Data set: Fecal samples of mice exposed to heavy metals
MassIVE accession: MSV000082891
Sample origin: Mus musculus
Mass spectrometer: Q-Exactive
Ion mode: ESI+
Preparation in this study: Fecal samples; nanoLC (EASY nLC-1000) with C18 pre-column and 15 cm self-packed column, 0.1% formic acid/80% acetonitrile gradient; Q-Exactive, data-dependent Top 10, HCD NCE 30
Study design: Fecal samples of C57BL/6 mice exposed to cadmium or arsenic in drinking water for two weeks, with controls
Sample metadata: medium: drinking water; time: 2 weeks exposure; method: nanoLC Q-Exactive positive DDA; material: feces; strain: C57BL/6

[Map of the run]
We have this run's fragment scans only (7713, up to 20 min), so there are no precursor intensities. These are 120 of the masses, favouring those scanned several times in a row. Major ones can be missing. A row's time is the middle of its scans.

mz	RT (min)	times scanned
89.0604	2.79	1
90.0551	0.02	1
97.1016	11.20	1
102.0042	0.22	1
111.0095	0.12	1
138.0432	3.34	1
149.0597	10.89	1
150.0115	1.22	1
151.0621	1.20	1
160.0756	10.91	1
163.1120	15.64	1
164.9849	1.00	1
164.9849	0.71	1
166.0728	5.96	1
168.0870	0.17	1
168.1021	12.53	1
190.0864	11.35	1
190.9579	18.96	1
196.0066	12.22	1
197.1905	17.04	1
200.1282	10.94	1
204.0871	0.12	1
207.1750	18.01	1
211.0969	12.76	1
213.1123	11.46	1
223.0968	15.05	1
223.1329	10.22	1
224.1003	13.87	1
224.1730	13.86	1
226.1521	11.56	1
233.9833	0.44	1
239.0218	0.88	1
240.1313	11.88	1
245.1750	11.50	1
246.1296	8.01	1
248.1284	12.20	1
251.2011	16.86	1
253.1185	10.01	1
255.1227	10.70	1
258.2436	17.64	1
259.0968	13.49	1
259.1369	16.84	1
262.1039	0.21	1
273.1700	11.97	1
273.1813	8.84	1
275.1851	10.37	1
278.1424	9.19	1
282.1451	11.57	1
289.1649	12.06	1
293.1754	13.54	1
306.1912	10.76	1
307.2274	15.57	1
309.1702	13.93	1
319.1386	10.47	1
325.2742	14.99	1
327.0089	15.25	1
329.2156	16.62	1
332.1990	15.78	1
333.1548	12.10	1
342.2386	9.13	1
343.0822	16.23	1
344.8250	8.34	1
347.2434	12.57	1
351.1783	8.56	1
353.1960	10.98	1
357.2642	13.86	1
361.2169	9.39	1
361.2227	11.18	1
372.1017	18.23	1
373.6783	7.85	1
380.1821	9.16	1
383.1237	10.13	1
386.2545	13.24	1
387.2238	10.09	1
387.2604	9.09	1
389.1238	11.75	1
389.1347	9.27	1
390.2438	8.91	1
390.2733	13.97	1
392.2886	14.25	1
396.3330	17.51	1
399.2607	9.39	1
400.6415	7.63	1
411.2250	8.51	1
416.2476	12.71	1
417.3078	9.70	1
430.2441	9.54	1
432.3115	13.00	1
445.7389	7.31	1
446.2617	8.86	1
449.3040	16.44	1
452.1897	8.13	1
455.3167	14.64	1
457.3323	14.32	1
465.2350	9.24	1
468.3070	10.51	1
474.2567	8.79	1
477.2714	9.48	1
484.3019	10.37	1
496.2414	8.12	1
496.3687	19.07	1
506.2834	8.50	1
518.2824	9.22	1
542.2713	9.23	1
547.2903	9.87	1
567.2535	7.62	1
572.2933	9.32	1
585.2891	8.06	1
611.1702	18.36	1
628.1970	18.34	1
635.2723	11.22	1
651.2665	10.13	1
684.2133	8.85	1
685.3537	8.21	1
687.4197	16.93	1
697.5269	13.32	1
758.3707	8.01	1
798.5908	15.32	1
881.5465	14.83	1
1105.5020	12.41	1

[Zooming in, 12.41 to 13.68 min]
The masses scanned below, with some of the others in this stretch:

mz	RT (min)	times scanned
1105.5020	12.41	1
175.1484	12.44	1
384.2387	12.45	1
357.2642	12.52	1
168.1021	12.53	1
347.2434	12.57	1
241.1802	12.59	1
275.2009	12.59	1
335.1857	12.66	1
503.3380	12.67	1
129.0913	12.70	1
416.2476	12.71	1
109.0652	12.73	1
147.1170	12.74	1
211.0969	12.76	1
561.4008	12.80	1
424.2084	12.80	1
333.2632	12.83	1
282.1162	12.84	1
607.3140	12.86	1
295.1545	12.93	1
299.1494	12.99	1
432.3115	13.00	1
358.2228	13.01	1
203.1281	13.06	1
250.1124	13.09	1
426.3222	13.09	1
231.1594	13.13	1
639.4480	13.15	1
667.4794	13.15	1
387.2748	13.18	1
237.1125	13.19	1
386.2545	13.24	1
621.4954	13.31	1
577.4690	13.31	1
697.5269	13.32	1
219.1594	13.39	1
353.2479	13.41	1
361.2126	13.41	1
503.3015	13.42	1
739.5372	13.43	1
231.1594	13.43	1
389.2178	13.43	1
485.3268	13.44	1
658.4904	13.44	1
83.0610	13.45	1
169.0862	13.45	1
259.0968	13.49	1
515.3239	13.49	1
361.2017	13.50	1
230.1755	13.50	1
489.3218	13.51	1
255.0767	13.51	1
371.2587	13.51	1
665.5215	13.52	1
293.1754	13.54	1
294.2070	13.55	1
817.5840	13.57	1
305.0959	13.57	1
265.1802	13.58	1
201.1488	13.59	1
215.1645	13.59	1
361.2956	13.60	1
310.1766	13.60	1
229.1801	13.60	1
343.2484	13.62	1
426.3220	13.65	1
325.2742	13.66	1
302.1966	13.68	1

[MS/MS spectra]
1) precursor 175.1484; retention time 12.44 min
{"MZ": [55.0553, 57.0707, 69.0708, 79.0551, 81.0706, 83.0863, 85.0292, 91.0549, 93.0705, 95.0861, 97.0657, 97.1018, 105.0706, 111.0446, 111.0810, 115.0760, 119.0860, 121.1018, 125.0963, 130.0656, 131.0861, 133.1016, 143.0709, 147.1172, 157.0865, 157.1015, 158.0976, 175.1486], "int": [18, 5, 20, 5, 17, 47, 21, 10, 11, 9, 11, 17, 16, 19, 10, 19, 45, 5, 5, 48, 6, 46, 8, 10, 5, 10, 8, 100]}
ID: Ion formula C13H19+; adduct and structure open. (p = 1.00).
Annotated peaks:
175.1486 = C13H19+ (precursor)
147.1172 = C11H15+ (C2H4 lost)
133.1016 = C10H13+ (C3H6 lost)
131.0861 = C10H11+ (C3H8 lost)
121.1018 = C9H13+ (C4H6 lost)
119.0860 = C9H11+ (C4H8 lost)
105.0706 = C8H9+ (C5H10 lost)
97.1018 = C7H13+ (C6H6 lost)
95.0861 = C7H11+ (C6H8 lost)
93.0705 = C7H9+ (C6H10 lost)
91.0549 = C7H7+ (C6H12 lost)
83.0863 = C6H11+ (C7H8 lost)
81.0706 = C6H9+ (C7H10 lost)
79.0551 = C6H7+ (C7H12 lost)
69.0708 = C5H9+
57.0707 = C4H9+
55.0553 = C4H7+

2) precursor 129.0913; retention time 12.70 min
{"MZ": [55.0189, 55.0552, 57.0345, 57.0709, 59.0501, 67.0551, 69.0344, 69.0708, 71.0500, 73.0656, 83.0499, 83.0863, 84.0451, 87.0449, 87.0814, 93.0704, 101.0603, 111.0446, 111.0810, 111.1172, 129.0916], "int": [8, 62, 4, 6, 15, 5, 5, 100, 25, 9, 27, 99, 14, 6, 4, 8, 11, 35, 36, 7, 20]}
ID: Likely formula C7H12O2 ([M+H]+, ion C7H13O2+). (p = 0.90).
Annotated peaks:
129.0916 = C7H13O2+ (precursor)
111.0810 = C7H11O+ (H2O lost)
101.0603 = C5H9O2+ (C2H4 lost)
93.0704 = C7H9+ (2 H2O lost)
87.0814 = C5H11O+ (C2H2O lost)
87.0449 = C4H7O2+ (C3H6 lost)
83.0863 = C6H11+ (CH2O2 lost)
83.0499 = C5H7O+ (C2H6O lost)
73.0656 = C4H9O+ (C3H4O lost)
71.0500 = C4H7O+ (C3H6O lost)
69.0708 = C5H9+ (C2H4O2 lost)
69.0344 = C4H5O+ (C3H8O lost)
67.0551 = C5H7+ (C2H6O2 lost)
59.0501 = C3H7O+ (C4H6O lost)
57.0709 = C4H9+ (C3H4O2 lost)
57.0345 = C3H5O+ (C4H8O lost)
55.0552 = C4H7+ (C3H6O2 lost)
55.0189 = C3H3O+ (C4H10O lost)

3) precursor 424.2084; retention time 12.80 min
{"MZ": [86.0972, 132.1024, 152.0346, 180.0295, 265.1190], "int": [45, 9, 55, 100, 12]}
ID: Likely formula C20H29N3O7 ([M+H]+, ion C20H30N3O7+). (p = 0.95).
Annotated peaks:
265.1190 = C13H17N2O4+
180.0295 = C8H6NO4+
152.0346 = C7H6NO3+
132.1024 = C6H14NO2+
86.0972 = C5H12N+

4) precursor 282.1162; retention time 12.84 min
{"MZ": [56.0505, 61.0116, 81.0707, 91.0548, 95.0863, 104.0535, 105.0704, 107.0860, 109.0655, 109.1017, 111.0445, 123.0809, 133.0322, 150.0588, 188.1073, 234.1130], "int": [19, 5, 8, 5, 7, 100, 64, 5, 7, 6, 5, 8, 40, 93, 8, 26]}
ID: Likely formula C14H19NO3S ([M+H]+, ion C14H20NO3S+). (p = 0.97). Likely class: Carboxylic acids and derivatives.
Annotated peaks:
234.1130 = C13H16NO3+ (CH4S lost)
188.1073 = C12H14NO+ (C2H6O2S lost)
150.0588 = C5H12NO2S+
133.0322 = C5H9O2S+
123.0809 = C8H11O+
111.0445 = C6H7O2+
109.1017 = C8H13+
109.0655 = C7H9O+
107.0860 = C8H11+
105.0704 = C8H9+
104.0535 = C4H10NS+
95.0863 = C7H11+
91.0548 = C7H7+
81.0707 = C6H9+
61.0116 = C2H5S+
56.0505 = C3H6N+

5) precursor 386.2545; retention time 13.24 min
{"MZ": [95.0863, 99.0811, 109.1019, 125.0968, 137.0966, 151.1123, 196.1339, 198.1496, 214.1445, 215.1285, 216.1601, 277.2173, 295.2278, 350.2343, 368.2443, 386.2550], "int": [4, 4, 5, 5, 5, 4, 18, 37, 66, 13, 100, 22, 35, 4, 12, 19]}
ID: Likely formula C20H35NO6 ([M+H]+, ion C20H36NO6+). (p = 0.93).
Annotated peaks:
386.2550 = C20H36NO6+ (precursor)
368.2443 = C20H34NO5+ (H2O lost)
350.2343 = C20H32NO4+ (2 H2O lost)
295.2278 = C18H31O3+ (C2H5NO3 lost)
277.2173 = C18H29O2+
216.1601 = C11H22NO3+
215.1285 = C11H19O4+
214.1445 = C11H20NO3+
198.1496 = C11H20NO2+
196.1339 = C11H18NO2+
151.1123 = C10H15O+
137.0966 = C9H13O+
125.0968 = C8H13O+
109.1019 = C8H13+
99.0811 = C6H11O+
95.0863 = C7H11+

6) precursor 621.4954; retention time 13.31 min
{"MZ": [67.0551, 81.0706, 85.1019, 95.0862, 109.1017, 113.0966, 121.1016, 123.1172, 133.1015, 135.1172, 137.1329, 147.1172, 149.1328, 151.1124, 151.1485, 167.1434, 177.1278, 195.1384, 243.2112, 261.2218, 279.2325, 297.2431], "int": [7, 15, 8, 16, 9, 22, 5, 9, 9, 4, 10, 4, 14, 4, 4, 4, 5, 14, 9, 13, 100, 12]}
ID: Formula candidates: C34H69O9+, score 0.80. If right, neutral C34H68O9, [M+H]+. Under C34H69O9+: fragment formulas: 297.2431 C18H33O3+, 279.2325 C18H31O2+, 261.2218 C18H29O+, 243.2112 C18H27+, 195.1384 C12H19O2+, 177.1278 C12H17O+, 167.1434 C11H19O+, 151.1485 C11H19+, 151.1124 C10H15O+, 149.1328 C11H17+, 147.1172 C11H15+, 137.1329 C10H17+, 135.1172 C10H15+, 133.1015 C10H13+, 123.1172 C9H15+, 121.1016 C9H13+, 113.0966 C7H13O+, 109.1017 C8H13+, 95.0862 C7H11+, 85.1019 C6H13+, 81.0706 C6H9+, 67.0551 C5H7+. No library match.

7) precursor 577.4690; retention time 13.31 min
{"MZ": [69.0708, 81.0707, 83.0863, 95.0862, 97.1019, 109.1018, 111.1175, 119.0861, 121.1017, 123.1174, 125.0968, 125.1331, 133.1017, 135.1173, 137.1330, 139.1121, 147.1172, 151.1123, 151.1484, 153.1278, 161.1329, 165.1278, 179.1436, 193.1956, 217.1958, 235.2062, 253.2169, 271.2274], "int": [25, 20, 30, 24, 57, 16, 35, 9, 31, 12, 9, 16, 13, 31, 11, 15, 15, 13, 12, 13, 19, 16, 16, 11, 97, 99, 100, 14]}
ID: Ion formula C32H65O8+; adduct and structure open. (p = 1.00).
Candidates for C16H32O4 [2M+H]+, with the chance of each:
10,16-dihydroxyhexadecanoic acid, O=C(O)CCCCCCCCC(O)CCCCCCO 0.19
9,16-dihydroxy-palmitic acid, O=C(O)CCCCCCCC(O)CCCCCCCO 0.08
11,16-dihydroxyhexadecanoic acid, O=C(O)CCCCCCCCCC(O)CCCCCO 0.05
6,16-dihydroxyhexadecanoic acid, O=C(O)CCCCC(O)CCCCCCCCCCO 0.04
7,16-dihydroxyhexadecanoic acid, O=C(O)CCCCCC(O)CCCCCCCCCO 0.03
other 0.61
Annotated peaks:
271.2274 = C16H31O3+
253.2169 = C16H29O2+
235.2062 = C16H27O+
217.1958 = C16H25+
193.1956 = C14H25+
179.1436 = C12H19O+
165.1278 = C11H17O+
161.1329 = C12H17+
153.1278 = C10H17O+
151.1484 = C11H19+
151.1123 = C10H15O+
147.1172 = C11H15+
139.1121 = C9H15O+
137.1330 = C10H17+
135.1173 = C10H15+
133.1017 = C10H13+
125.1331 = C9H17+
125.0968 = C8H13O+
123.1174 = C9H15+
121.1017 = C9H13+
119.0861 = C9H11+
111.1175 = C8H15+
109.1018 = C8H13+
97.1019 = C7H13+
95.0862 = C7H11+
83.0863 = C6H11+
81.0707 = C6H9+
69.0708 = C5H9+

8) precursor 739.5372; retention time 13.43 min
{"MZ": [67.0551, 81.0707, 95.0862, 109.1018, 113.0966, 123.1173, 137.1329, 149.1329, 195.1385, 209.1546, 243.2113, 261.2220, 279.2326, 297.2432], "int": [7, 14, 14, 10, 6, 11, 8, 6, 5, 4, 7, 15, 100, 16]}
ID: Formula candidates: C42H75O10+, score 0.66. If right, neutral C42H74O10, [M+H]+. Under C42H75O10+: assigned ions: 297.2432 C18H33O3+, 279.2326 C18H31O2+, 261.2220 C18H29O+, 243.2113 C18H27+, 209.1546 C13H21O2+, 195.1385 C12H19O2+, 149.1329 C11H17+, 137.1329 C10H17+, 123.1173 C9H15+, 113.0966 C7H13O+, 109.1018 C8H13+, 95.0862 C7H11+, 81.0707 C6H9+, 67.0551 C5H7+. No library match.

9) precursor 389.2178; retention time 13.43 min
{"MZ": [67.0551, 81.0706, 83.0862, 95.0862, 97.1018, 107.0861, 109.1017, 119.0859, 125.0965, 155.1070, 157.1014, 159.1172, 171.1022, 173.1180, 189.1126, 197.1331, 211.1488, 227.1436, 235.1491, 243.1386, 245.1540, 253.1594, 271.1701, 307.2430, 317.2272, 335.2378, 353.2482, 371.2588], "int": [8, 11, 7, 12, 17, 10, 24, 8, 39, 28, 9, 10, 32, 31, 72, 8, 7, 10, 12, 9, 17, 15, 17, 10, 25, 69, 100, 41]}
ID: Fragments with one fitting formula: 159.1172 C12H15+, 157.1014 C12H13+, 119.0859 C9H11+, 109.1017 C8H13+, 107.0861 C8H11+, 97.1018 C7H13+, 95.0862 C7H11+, 83.0862 C6H11+, 81.0706 C6H9+, 67.0551 C5H7+. Formula: undetermined. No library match.

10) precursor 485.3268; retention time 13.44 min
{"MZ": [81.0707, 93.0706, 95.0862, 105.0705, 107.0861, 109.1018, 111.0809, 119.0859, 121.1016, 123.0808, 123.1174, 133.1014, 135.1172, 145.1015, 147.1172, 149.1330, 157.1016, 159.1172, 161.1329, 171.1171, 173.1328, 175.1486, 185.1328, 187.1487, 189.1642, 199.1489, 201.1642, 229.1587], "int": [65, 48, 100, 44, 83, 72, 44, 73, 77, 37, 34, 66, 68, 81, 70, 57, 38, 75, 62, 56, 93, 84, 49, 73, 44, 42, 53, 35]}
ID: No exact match. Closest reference: a known compound, CC1(C(=O)O)CCC2(C)CCC3(C)C(=C2C1)CC(=O)C1C2(C)CCC(=O)C(C)(C)C2CCC13C ([M+H]+ 469.3312), shifted by +15.9949 (+O). 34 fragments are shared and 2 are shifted. That gives C30H44O5 ([M+H]+). Suggests an extra oxygen (hydroxylated or oxidized form). The scaffold is a hypothesis.
Annotated peaks:
199.1489 = C15H19+
189.1642 = C14H21+
187.1487 = C14H19+
175.1486 = C13H19+
173.1328 = C13H17+
171.1171 = C13H15+
161.1329 = C12H17+
159.1172 = C12H15+
157.1016 = C12H13+
149.1330 = C11H17+
147.1172 = C11H15+
145.1015 = C11H13+
135.1172 = C10H15+
133.1014 = C10H13+
123.1174 = C9H15+
123.0808 = C8H11O+
121.1016 = C9H13+
119.0859 = C9H11+
111.0809 = C7H11O+
109.1018 = C8H13+
107.0861 = C8H11+
105.0705 = C8H9+
95.0862 = C7H11+
93.0706 = C7H9+
81.0707 = C6H9+

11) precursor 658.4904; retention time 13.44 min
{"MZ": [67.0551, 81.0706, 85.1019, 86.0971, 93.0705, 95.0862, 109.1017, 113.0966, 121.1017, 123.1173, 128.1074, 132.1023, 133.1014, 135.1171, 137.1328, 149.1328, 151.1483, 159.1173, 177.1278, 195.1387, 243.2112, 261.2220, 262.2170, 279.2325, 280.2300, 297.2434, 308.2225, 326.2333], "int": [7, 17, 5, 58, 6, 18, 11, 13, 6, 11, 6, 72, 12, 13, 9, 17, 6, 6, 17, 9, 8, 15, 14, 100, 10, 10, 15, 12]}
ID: Tentative composition C36H68NO9+. (p = 0.56).
Annotated peaks:
326.2333 = C18H32NO4+
308.2225 = C18H30NO3+
297.2434 = C18H33O3+
279.2325 = C18H31O2+
262.2170 = C17H28NO+
261.2220 = C18H29O+
243.2112 = C18H27+
195.1387 = C12H19O2+
177.1278 = C12H17O+
159.1173 = C12H15+
151.1483 = C11H19+
149.1328 = C11H17+
137.1328 = C10H17+
135.1171 = C10H15+
133.1014 = C10H13+
132.1023 = C6H14NO2+
128.1074 = C7H14NO+
123.1173 = C9H15+
121.1017 = C9H13+
113.0966 = C7H13O+
109.1017 = C8H13+
95.0862 = C7H11+
93.0705 = C7H9+
86.0971 = C5H12N+
85.1019 = C6H13+
81.0706 = C6H9+
67.0551 = C5H7+

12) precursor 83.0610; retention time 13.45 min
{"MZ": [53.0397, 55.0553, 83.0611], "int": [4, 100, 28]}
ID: Likely formula C4H6N2 ([M+H]+, ion C4H7N2+).

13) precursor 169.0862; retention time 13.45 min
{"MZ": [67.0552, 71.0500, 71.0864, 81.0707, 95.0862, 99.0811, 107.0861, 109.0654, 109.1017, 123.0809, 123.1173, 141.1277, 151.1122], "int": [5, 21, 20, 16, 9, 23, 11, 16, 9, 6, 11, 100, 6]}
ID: Ion formula C9H13O3+; adduct and structure open. Much of the strong signal is not assigned to this ion.

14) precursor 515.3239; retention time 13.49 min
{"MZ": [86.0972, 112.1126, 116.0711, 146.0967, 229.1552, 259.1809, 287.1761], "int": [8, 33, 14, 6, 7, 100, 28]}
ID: Likely formula C28H42N4O5 ([M+H]+, ion C28H43N4O5+). (p = 0.85).
Annotated peaks:
287.1761 = C17H23N2O2+
259.1809 = C16H23N2O+
229.1552 = C11H21N2O3+
146.0967 = C10H12N+
116.0711 = C5H10NO2+
112.1126 = C7H14N+
86.0972 = C5H12N+

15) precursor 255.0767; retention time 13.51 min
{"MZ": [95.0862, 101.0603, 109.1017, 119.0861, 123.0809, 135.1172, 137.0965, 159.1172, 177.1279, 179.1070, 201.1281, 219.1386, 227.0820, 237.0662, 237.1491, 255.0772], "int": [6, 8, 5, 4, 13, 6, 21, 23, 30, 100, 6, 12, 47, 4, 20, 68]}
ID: Tentative composition C14H11N2O3+. This spectrum alone may not be enough to confirm it. Much of the strong signal is not assigned to this ion.

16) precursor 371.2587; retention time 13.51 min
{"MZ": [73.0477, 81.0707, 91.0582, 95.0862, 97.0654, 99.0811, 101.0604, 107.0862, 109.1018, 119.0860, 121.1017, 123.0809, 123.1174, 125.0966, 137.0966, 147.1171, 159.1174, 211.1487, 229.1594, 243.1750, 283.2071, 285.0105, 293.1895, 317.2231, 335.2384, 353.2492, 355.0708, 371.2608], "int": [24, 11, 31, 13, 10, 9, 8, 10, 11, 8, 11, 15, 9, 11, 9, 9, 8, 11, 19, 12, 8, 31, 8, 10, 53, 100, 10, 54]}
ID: Likely formula C24H38O5 ([M+H-2H2O]+, ion C24H35O3+). (p = 0.73). Likely class: Steroids and steroid derivatives.
Annotated peaks:
371.2608 = C24H35O3+ (precursor)
353.2492 = C24H33O2+ (H2O lost)
335.2384 = C24H31O+ (2 H2O lost)
283.2071 = C20H27O+ (C4H8O2 lost)
243.1750 = C17H23O+
229.1594 = C16H21O+
211.1487 = C16H19+
159.1174 = C12H15+
147.1171 = C11H15+
137.0966 = C9H13O+
125.0966 = C8H13O+
123.1174 = C9H15+
123.0809 = C8H11O+
121.1017 = C9H13+
119.0860 = C9H11+
109.1018 = C8H13+
107.0862 = C8H11+
101.0604 = C5H9O2+
99.0811 = C6H11O+
97.0654 = C6H9O+
95.0862 = C7H11+
81.0707 = C6H9+

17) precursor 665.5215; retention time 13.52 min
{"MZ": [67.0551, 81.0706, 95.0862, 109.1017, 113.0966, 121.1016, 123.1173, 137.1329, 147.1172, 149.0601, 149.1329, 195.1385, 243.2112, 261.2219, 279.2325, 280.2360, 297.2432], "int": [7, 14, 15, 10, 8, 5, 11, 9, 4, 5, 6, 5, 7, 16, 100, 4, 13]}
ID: Tentative composition C36H73O10+. (p = 0.77).
Annotated peaks:
297.2432 = C18H33O3+
279.2325 = C18H31O2+
261.2219 = C18H29O+
243.2112 = C18H27+
195.1385 = C12H19O2+
149.1329 = C11H17+
149.0601 = C9H9O2+
147.1172 = C11H15+
137.1329 = C10H17+
123.1173 = C9H15+
121.1016 = C9H13+
113.0966 = C7H13O+
109.1017 = C8H13+
95.0862 = C7H11+
81.0706 = C6H9+
67.0551 = C5H7+

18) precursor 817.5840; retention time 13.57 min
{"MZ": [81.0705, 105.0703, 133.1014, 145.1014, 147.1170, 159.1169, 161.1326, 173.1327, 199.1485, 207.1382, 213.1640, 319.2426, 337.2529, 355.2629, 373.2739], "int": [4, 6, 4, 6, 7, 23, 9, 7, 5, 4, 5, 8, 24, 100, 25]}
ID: Ion formula C48H81O10+; adduct and structure open.

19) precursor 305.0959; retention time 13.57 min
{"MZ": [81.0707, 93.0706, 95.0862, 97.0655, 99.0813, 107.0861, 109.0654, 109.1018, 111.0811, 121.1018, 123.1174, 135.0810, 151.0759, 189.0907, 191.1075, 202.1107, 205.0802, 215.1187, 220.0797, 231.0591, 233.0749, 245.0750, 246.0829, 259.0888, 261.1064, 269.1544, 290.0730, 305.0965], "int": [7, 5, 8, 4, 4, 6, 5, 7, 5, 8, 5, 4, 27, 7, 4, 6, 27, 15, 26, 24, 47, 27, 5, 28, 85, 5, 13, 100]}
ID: Likely formula C15H16N2O3S ([M+H]+, ion C15H17N2O3S+). (p = 0.84).
Annotated peaks:
305.0965 = C15H17N2O3S+ (precursor)
290.0730 = C14H14N2O3S+•
261.1064 = C14H17N2OS+ (CO2 lost)
245.0750 = C13H13N2OS+ (C2H4O2 lost)
233.0749 = C12H13N2OS+ (C3H4O2 lost)
231.0591 = C12H11N2OS+ (C3H6O2 lost)
220.0797 = C12H14NOS+ (C3H3NO2 lost)
215.1187 = C13H15N2O+ (C2H2O2S lost)
205.0802 = C11H13N2S+
191.1075 = C12H15O2+
151.0759 = C9H11O2+
135.0810 = C9H11O+
121.1018 = C9H13+
111.0811 = C7H11O+
109.1018 = C8H13+
109.0654 = C7H9O+
107.0861 = C8H11+
99.0813 = C6H11O+
97.0655 = C6H9O+
95.0862 = C7H11+
93.0706 = C7H9+
81.0707 = C6H9+

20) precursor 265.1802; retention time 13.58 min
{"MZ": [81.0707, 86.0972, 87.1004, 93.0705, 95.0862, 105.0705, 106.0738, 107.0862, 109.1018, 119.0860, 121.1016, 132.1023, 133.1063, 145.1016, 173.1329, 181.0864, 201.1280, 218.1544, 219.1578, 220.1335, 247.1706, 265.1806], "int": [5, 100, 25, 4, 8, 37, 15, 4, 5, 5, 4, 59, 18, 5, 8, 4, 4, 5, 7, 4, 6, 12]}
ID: Fragments with one fitting formula: 173.1329 C13H17+, 145.1016 C11H13+, 105.0705 C8H9+, 95.0862 C7H11+, 86.0972 C5H12N+, 81.0707 C6H9+. Formula: undetermined. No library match.

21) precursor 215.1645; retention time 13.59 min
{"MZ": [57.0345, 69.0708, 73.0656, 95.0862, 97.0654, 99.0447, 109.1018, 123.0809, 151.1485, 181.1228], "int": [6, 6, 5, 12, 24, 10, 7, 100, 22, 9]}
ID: Likely formula C12H22O3 ([M+H]+, ion C12H23O3+). Much of the strong signal is not assigned to this ion.

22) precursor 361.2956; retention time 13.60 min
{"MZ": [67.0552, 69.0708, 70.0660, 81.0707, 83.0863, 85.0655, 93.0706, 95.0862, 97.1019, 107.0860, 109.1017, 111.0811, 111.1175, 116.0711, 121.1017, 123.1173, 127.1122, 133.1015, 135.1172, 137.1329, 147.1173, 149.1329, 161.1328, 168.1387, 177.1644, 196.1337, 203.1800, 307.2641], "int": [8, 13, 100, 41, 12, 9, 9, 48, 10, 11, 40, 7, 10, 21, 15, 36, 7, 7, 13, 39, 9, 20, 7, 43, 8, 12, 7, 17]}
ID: Precursor loses 3 H2O to 307.2641. Fragments with one fitting formula: 161.1328 C12H17+, 149.1329 C11H17+, 147.1173 C11H15+, 137.1329 C10H17+, 135.1172 C10H15+, 133.1015 C10H13+, 123.1173 C9H15+, 121.1017 C9H13+, 116.0711 C5H10NO2+, 111.1175 C8H15+, 111.0811 C7H11O+, 109.1017 C8H13+, 107.0860 C8H11+, 97.1019 C7H13+, 95.0862 C7H11+, 93.0706 C7H9+, 85.0655 C5H9O+, 83.0863 C6H11+, 81.0707 C6H9+, 70.0660 C4H8N+, 69.0708 C5H9+, 67.0552 C5H7+. Formula: undetermined. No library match.

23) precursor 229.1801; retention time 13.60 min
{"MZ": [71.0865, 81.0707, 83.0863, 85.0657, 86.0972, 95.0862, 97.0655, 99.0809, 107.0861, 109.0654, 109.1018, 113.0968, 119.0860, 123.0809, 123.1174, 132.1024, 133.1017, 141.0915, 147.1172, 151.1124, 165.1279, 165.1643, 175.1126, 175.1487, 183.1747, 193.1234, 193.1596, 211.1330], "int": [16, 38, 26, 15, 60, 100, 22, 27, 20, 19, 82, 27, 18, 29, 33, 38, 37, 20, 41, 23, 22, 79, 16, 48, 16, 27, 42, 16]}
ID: Precursor loses 2 H2O to 193.1596, CH2O2 to 183.1747, 3 H2O to 175.1487, CH2O2 + H2O to 165.1643. Fragments with one fitting formula: 165.1643 C12H21+, 123.1174 C9H15+, 113.0968 C7H13O+, 109.1018 C8H13+, 99.0809 C6H11O+, 97.0655 C6H9O+, 95.0862 C7H11+, 85.0657 C5H9O+, 83.0863 C6H11+, 81.0707 C6H9+, 71.0865 C5H11+. Formula: undetermined. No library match.

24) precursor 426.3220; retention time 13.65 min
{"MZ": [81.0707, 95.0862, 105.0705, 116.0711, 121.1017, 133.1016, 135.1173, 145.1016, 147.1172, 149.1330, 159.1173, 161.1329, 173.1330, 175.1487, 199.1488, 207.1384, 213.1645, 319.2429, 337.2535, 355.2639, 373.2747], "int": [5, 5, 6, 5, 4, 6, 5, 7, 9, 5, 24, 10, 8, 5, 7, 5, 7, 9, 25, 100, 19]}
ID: Likely Muricholic acid, CC(CCC(=O)O)C1CCC2C3C(O)C(O)C4CC(O)CCC4(C)C3CCC12C (C24H40O5, [M+NH4]+). (p = 0.73). Likely class: Steroids and steroid derivatives.
Candidates for C24H40O5 [M+NH4]+, with the chance of each:
Muricholic acid, CC(CCC(=O)O)C1CCC2C3C(O)C(O)C4CC(O)CCC4(C)C3CCC12C 0.73
CC(CCC(=O)O)C1CCC2C3C(O)CC4CC(O)CCC4(C)C3C(O)CC12C 0.05
other 0.22
Annotated peaks:
373.2747 = C24H37O3+ (2 H2O + NH3 lost)
355.2639 = C24H35O2+
337.2535 = C24H33O+
213.1645 = C16H21+
207.1384 = C13H19O2+
199.1488 = C15H19+
175.1487 = C13H19+
173.1330 = C13H17+
161.1329 = C12H17+
159.1173 = C12H15+
149.1330 = C11H17+
147.1172 = C11H15+
145.1016 = C11H13+
135.1173 = C10H15+
133.1016 = C10H13+
121.1017 = C9H13+
105.0705 = C8H9+
95.0862 = C7H11+
81.0707 = C6H9+

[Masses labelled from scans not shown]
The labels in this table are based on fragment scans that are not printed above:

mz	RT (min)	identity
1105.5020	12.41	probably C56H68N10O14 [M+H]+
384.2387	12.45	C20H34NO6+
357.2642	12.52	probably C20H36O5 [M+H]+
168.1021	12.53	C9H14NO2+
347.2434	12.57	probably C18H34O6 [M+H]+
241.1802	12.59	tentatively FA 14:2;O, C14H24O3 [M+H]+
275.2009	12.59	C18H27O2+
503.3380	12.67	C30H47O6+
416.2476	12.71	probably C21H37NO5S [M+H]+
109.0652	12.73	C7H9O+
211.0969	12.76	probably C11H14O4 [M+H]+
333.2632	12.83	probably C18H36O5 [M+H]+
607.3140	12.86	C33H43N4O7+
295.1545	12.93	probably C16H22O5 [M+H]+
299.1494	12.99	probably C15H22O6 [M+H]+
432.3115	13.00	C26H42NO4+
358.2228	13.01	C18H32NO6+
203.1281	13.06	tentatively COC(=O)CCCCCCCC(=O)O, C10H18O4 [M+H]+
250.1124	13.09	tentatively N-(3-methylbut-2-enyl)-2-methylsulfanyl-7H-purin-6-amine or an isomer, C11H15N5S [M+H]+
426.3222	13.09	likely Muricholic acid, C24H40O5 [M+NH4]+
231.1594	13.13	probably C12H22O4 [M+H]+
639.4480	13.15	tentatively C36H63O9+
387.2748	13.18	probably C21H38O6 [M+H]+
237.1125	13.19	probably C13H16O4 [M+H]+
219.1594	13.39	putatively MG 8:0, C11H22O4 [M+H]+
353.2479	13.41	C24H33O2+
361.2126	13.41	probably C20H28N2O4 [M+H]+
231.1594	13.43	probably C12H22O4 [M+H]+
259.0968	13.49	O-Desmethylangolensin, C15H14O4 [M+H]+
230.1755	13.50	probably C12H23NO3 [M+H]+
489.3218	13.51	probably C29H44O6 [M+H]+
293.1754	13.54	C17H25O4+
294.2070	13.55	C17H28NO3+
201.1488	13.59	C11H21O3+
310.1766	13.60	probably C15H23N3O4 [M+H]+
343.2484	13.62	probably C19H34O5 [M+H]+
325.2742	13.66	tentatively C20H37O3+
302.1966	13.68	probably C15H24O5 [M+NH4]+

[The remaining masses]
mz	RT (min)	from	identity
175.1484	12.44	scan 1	C13H19+
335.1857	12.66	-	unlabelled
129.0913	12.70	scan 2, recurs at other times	probably C7H12O2 [M+H]+ (perhaps background, or a peak's tail)
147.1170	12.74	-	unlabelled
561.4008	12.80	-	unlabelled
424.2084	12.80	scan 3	probably C20H29N3O7 [M+H]+
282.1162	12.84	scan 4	probably C14H19NO3S [M+H]+
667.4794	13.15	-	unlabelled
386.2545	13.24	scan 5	probably C20H35NO6 [M+H]+
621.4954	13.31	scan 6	unlabelled
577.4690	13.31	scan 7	C32H65O8+
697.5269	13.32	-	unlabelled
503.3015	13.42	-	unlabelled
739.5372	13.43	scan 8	unlabelled
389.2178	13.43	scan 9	unlabelled
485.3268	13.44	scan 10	probably C30H44O5 [M+H]+
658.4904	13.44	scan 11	tentatively C36H68NO9+
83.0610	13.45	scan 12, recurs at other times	probably C4H6N2 [M+H]+ (perhaps background, or a peak's tail)
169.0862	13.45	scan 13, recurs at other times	probably C9H13O3+ (the spectrum may be mixed) (perhaps background, or a peak's tail)
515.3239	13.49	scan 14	probably C28H42N4O5 [M+H]+
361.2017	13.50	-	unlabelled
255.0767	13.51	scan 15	tentatively C14H11N2O3+ (the spectrum may be mixed)
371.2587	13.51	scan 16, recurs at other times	probably C24H38O5 [M+H-2H2O]+ (perhaps background, or a peak's tail)
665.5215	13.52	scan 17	tentatively C36H73O10+
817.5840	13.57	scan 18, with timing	probably [2M+H]+ of the molecule that gives 426.3220 (likely Muricholic acid)
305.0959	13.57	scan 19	probably C15H16N2O3S [M+H]+
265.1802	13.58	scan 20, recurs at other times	unlabelled (perhaps background, or a peak's tail)
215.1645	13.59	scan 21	probably C12H22O3 [M+H]+ (the spectrum may be mixed)
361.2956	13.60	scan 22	unlabelled
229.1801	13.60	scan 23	unlabelled
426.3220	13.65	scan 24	likely Muricholic acid, C24H40O5 [M+NH4]+

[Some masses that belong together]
- At 13.65 min, 2 masses probably come from one molecule, likely Muricholic acid (C24H40O5): 426.3220 [M+NH4]+ and 817.5840 [2M+H]+.